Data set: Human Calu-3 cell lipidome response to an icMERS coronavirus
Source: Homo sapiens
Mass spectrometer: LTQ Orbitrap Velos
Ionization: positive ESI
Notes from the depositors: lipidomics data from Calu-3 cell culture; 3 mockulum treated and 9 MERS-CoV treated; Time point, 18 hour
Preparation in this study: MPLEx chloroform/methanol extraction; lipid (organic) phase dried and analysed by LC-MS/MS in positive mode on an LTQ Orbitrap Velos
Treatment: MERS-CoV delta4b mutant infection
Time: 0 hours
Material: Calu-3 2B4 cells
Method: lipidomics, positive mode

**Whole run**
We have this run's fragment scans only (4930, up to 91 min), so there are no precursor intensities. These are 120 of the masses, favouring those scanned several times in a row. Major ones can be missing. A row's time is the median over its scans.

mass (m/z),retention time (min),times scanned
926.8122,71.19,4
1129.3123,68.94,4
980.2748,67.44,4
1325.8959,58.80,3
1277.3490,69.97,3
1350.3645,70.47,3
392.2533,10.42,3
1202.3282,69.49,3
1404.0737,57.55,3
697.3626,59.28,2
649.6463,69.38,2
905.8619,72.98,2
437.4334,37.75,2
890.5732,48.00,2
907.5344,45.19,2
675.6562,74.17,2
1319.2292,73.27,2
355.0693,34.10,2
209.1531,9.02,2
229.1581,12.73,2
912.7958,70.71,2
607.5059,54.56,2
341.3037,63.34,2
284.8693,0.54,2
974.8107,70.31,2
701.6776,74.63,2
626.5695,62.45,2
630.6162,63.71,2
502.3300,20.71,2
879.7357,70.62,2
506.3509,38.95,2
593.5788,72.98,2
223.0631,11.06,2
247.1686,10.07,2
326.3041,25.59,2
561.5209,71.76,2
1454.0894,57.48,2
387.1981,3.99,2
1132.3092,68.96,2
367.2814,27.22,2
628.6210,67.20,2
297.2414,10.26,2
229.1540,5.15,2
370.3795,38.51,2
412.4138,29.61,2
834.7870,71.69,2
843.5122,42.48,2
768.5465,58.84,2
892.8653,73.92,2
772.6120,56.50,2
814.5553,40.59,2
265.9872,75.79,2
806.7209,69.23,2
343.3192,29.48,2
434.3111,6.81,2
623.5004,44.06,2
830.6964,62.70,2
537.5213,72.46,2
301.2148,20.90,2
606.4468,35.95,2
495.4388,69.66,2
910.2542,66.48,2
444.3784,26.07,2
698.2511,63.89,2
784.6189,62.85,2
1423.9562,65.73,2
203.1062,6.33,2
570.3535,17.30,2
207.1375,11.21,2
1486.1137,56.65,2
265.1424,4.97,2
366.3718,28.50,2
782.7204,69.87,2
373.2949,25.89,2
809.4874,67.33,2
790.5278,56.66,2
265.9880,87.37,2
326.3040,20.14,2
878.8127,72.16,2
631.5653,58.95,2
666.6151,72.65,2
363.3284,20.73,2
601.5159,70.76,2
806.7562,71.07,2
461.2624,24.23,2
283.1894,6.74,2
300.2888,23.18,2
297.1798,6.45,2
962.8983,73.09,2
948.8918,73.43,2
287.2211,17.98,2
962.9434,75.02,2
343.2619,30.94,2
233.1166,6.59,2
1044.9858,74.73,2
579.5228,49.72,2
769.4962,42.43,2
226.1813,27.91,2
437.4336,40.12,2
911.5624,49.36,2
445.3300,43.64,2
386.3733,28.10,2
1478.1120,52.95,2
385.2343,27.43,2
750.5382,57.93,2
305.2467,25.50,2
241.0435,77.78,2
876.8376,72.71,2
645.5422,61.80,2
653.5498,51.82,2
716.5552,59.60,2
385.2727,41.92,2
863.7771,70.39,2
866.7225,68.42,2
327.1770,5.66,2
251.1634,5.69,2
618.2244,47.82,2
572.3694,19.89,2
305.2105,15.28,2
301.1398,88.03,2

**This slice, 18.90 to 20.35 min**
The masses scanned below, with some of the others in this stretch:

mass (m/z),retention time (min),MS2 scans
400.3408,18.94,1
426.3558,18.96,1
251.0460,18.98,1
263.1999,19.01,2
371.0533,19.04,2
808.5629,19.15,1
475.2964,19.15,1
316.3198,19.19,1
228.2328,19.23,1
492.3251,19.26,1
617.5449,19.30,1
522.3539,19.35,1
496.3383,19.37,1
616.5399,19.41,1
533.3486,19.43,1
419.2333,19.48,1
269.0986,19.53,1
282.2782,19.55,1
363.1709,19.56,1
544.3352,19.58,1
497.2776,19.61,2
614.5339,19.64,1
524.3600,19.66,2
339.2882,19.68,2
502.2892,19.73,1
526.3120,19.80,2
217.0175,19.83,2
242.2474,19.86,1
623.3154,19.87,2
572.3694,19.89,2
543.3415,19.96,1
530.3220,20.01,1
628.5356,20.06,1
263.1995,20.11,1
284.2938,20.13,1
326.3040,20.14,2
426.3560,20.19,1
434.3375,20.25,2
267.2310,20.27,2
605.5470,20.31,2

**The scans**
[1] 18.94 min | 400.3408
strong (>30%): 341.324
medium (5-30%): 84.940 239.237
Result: The ion is C23H46NO4+. This scan alone may not settle the call. Much of the strong signal is not assigned to this ion.

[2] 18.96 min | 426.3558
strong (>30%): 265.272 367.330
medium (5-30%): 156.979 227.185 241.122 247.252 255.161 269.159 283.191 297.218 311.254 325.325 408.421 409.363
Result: Best ion formula, uncertain: C25H48NO4+. This scan alone may not settle the call. Much of the strong signal is not assigned to this ion.

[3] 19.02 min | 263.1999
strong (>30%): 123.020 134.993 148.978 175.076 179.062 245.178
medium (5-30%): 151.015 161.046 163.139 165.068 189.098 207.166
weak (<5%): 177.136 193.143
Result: The ion is C17H27O2+. This scan alone may not settle the call. Much of the strong signal is not assigned to this ion.

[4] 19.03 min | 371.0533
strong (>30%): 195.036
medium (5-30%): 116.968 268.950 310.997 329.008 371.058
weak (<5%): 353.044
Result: Reads as metal adduct ion.

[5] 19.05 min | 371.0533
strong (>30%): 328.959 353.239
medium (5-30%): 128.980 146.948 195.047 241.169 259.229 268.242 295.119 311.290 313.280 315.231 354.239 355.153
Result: Reads as metal adduct ion. This scan alone may not settle the call.

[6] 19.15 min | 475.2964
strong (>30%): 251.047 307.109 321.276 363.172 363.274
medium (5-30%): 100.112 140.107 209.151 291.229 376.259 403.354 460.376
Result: [M+H]+ of C28H43O4P; best candidate, uncertain: bis(2,4-ditert-butylphenyl) hydrogen phosphate, CC(C)(C)c1ccc(OP(=O)(O)Oc2ccc(C(C)(C)C)cc2C(C)(C)C)c(C(C)(C)C)c1. Likely class: Organic phosphoric acids and derivatives. This scan alone may not settle the call.
Possible structures for C28H43O4P [M+H]+ (probability): bis(2,4-ditert-butylphenyl) hydrogen phosphate, CC(C)(C)c1ccc(OP(=O)(O)Oc2ccc(C(C)(C)C)cc2C(C)(C)C)c(C(C)(C)C)c1: 0.53 | none of these: 0.47
Annotated peaks: m/z 251.047 C12H12O4P+ | m/z 307.109 C16H20O4P+ | m/z 363.172 C20H28O4P+

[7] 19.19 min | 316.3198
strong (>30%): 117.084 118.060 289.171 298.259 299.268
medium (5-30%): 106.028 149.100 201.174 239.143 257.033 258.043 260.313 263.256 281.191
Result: Best ion formula, uncertain: C19H42NO2+. Much of the strong signal is not assigned to this ion.

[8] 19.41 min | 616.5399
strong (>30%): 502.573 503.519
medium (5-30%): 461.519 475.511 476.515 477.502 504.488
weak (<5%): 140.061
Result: Reads as inorganic or metal-containing ion. This scan alone may not settle the call.

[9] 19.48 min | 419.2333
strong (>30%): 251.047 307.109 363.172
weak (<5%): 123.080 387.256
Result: Tentatively CC(C)(C)c1ccc(OP(=O)(O)Oc2ccccc2C(C)(C)C)c(C(C)(C)C)c1 or a related isomer (C24H35O4P, [M+H]+). Likely class: Organic phosphoric acids and derivatives.
Possible structures for C24H35O4P [M+H]+ (probability): CC(C)(C)c1ccc(OP(=O)(O)Oc2ccccc2C(C)(C)C)c(C(C)(C)C)c1: 0.13 | CC(C)(C)c1ccc(OP(=O)(O)Oc2ccc(C(C)(C)C)cc2C(C)(C)C)cc1 (in silico): 0.05 | none of these: 0.82
Annotated peaks: m/z 123.080 C8H11O+ | m/z 251.047 C12H12O4P+ | m/z 307.109 C16H20O4P+ | m/z 363.172 C20H28O4P+ (C4H8 lost)

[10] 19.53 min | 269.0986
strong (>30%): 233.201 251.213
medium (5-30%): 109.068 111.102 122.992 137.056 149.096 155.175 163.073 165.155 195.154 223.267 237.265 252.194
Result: Best ion formula, uncertain: C17H17OS+. This scan alone may not settle the call. Much of the strong signal is not assigned to this ion.

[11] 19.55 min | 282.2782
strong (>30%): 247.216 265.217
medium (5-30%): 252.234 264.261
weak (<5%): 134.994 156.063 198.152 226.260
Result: Best ion formula, uncertain: C18H36NO+. Much of the strong signal is not assigned to this ion.

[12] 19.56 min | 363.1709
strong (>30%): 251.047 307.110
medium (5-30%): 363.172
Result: Likely formula C20H27O4P ([M+H]+, ion C20H28O4P+). Likely class: Organic phosphoric acids and derivatives.
Possible structures for C20H27O4P [M+H]+ (probability): bis(4-tert-butylphenyl) hydrogen phosphate, CC(C)(C)c1ccc(OP(=O)(O)Oc2ccc(C(C)(C)C)cc2)cc1: 0.28 | bis(2-tert-butylphenyl) hydrogen phosphate, CC(C)(C)c1ccccc1OP(=O)(O)Oc1ccccc1C(C)(C)C: 0.08 | none of these: 0.64
Annotated peaks: m/z 251.047 C12H12O4P+ | m/z 307.110 C16H20O4P+ (C4H8 lost) | m/z 363.172 precursor

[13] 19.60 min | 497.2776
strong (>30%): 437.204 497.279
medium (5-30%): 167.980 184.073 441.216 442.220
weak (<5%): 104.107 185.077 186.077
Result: The ion is C28H43NaO4P+. Another ion of the same compound would help confirm this.

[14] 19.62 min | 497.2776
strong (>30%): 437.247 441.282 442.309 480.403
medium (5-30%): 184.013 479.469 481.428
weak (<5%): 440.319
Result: The ion is C28H43NaO4P+. Another ion of the same compound would help confirm this. Much of the strong signal is not assigned to this ion.

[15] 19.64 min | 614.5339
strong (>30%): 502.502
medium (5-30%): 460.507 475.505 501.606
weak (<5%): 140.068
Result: Reads as inorganic or metal-containing ion.

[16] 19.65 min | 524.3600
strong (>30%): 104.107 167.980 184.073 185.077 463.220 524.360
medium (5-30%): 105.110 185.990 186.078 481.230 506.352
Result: Best ion formula, uncertain: C26H53NO7P+. The selected precursor is its M+2 isotope peak.

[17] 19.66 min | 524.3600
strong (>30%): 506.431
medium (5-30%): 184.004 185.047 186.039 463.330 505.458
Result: Best ion formula, uncertain: C26H53NO7P+. The selected precursor is its M+2 isotope peak.

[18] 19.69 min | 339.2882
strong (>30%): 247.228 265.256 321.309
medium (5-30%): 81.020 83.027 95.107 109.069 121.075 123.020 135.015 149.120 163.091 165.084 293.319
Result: The ion is C21H39O3+. This scan alone may not settle the call. Much of the strong signal is not assigned to this ion.

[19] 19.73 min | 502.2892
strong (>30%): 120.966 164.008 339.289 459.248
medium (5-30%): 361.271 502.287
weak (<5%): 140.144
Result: Level 3: C23H46NO7P | [M+Na]+ | LPE 18:1 or isomer. Belongs to lysophosphatidylethanolamine.
Annotated peaks: m/z 164.008 C2H8NNaO4P+ | m/z 339.289 C21H39O3+ | m/z 361.271 C21H38NaO3+ | m/z 459.248 C21H41NaO7P+ (C2H5N lost) | m/z 502.287 precursor

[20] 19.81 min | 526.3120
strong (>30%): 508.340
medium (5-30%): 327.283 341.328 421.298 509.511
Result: Best ion formula, uncertain: C24H49NO9P+. This scan alone may not settle the call. Much of the strong signal is not assigned to this ion.

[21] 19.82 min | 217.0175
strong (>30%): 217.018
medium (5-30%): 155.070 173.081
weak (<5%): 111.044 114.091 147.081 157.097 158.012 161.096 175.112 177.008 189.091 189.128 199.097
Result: By mass alone: 111.044 C6H7O2+.

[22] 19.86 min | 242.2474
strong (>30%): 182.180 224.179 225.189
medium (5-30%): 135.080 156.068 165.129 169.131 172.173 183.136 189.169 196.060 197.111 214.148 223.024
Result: Best ion formula, uncertain: C15H32NO+. This scan alone may not settle the call. Much of the strong signal is not assigned to this ion.

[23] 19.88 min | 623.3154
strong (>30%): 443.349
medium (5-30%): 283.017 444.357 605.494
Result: The ion is C27H53NaO12P+. This scan alone may not settle the call.

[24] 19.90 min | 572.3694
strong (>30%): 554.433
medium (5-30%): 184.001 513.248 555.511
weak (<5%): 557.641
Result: The ion is C30H55NO7P+. This scan alone may not settle the call. Much of the strong signal is not assigned to this ion.

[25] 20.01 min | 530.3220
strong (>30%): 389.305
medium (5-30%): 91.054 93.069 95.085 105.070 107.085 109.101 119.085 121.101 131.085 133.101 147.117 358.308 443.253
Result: LPE 22:4, C27H48NO7P, [M+H]+; lysophosphatidylethanolamine by its class-specific fragments. Double-bond position and branching are not determined.
Annotated peaks: m/z 91.054 C7H7+ | m/z 93.069 C7H9+ | m/z 95.085 C7H11+ | m/z 105.070 C8H9+ | m/z 107.085 C8H11+ | m/z 109.101 C8H13+ | m/z 119.085 C9H11+ | m/z 121.101 C9H13+ | m/z 131.085 C10H11+ | m/z 133.101 C10H13+ | m/z 147.117 C11H15+ | m/z 389.305 C25H41O3+

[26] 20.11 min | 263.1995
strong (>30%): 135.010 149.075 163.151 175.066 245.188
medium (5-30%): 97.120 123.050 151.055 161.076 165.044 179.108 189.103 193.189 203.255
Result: The ion is C17H27O2+. This scan alone may not settle the call. Much of the strong signal is not assigned to this ion.

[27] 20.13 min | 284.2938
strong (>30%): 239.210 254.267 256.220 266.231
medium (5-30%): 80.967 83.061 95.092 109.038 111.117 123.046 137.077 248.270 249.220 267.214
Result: Best ion formula, uncertain: C18H38NO+. Much of the strong signal is not assigned to this ion.

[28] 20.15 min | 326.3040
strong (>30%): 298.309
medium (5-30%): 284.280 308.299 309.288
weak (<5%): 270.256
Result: The ion is C20H40NO2+.
Annotated peaks: m/z 298.309 C19H40NO+ (CO lost)

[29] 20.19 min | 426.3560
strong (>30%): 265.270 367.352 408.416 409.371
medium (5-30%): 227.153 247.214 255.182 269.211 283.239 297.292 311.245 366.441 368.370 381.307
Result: The ion is C25H48NO4+. This scan alone may not settle the call. Much of the strong signal is not assigned to this ion.

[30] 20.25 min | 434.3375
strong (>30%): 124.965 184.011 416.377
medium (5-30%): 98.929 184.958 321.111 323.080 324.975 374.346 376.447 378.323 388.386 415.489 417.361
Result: The ion is C23H49NO4P+. This scan alone may not settle the call.

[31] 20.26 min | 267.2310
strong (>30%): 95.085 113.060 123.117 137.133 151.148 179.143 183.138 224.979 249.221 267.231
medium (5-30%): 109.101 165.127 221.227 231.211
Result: The ion is C17H31O2+.
Annotated peaks: m/z 95.085 C7H11+ | m/z 109.101 C8H13+ | m/z 113.060 C6H9O2+ | m/z 123.117 C9H15+ | m/z 137.133 C10H17+ | m/z 151.148 C11H19+ | m/z 165.127 C11H17O+ | m/z 179.143 C12H19O+ (C5H12O lost) | m/z 183.138 C11H19O2+ (C6H12 lost) | m/z 221.227 C16H29+ (CH2O2 lost) | m/z 231.211 C17H27+ (2 H2O lost) | m/z 249.221 C17H29O+ (H2O lost) | m/z 267.231 precursor

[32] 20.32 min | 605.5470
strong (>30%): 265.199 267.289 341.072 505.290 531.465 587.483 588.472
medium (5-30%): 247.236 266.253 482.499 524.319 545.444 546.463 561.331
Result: The ion is C39H73O4+. This scan alone may not settle the call. Much of the strong signal is not assigned to this ion.

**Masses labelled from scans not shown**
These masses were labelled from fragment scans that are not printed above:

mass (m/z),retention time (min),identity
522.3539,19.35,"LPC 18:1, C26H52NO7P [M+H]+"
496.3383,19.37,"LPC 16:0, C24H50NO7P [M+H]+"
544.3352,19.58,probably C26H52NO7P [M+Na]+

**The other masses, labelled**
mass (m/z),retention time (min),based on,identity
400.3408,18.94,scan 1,probably C23H46NO4+ (the spectrum may be mixed)
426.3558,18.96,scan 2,tentatively C25H48NO4+ (the spectrum may be mixed)
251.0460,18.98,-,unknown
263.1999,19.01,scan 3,probably C17H27O2+ (the spectrum may be mixed)
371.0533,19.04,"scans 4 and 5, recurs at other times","probably a metal adduct ion (perhaps background, or a peak's tail)"
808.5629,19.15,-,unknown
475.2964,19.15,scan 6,"tentatively bis(2,4-ditert-butylphenyl) hydrogen phosphate, C28H43O4P [M+H]+, usually a lab contaminant"
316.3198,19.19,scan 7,tentatively C19H42NO2+ (the spectrum may be mixed)
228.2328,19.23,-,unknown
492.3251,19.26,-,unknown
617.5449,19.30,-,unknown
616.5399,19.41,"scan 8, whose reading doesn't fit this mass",unknown
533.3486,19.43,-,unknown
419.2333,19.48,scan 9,"tentatively CC(C)(C)c1ccc(OP(=O)(O)Oc2ccccc2C(C)(C)C)c(C(C)(C)C)c1 or an isomer, C24H35O4P [M+H]+, usually a lab contaminant"
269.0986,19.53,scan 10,tentatively C17H17OS+ (the spectrum may be mixed)
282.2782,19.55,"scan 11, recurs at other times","tentatively C18H36NO+ (the spectrum may be mixed) (perhaps background, or a peak's tail)"
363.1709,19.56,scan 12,probably C20H27O4P [M+H]+
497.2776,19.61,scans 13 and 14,probably C28H43NaO4P+
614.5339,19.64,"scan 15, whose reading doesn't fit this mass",unknown
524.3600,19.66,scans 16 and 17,perhaps an isotope peak of C26H53NO7P+
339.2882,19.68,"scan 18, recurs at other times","probably C21H39O3+ (the spectrum may be mixed) (perhaps background, or a peak's tail)"
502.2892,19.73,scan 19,"tentatively LPE 18:1 or an isomer, C23H46NO7P [M+Na]+"
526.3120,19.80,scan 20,tentatively C24H49NO9P+ (the spectrum may be mixed)
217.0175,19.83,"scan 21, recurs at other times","unknown (perhaps background, or a peak's tail)"
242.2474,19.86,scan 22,tentatively C15H32NO+ (the spectrum may be mixed)
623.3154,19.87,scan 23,probably C27H53NaO12P+
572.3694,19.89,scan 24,probably C30H55NO7P+ (the spectrum may be mixed)
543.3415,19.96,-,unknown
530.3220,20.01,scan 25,"LPE 22:4, C27H48NO7P [M+H]+"
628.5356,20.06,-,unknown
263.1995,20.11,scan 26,probably C17H27O2+ (the spectrum may be mixed)
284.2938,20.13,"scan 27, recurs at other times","tentatively C18H38NO+ (the spectrum may be mixed) (perhaps background, or a peak's tail)"
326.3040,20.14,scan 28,C20H40NO2+
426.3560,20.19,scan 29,probably C25H48NO4+ (the spectrum may be mixed)
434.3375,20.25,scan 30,probably C23H49NO4P+
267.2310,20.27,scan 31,C17H31O2+
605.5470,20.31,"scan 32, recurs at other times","probably C39H73O4+ (the spectrum may be mixed) (perhaps background, or a peak's tail)"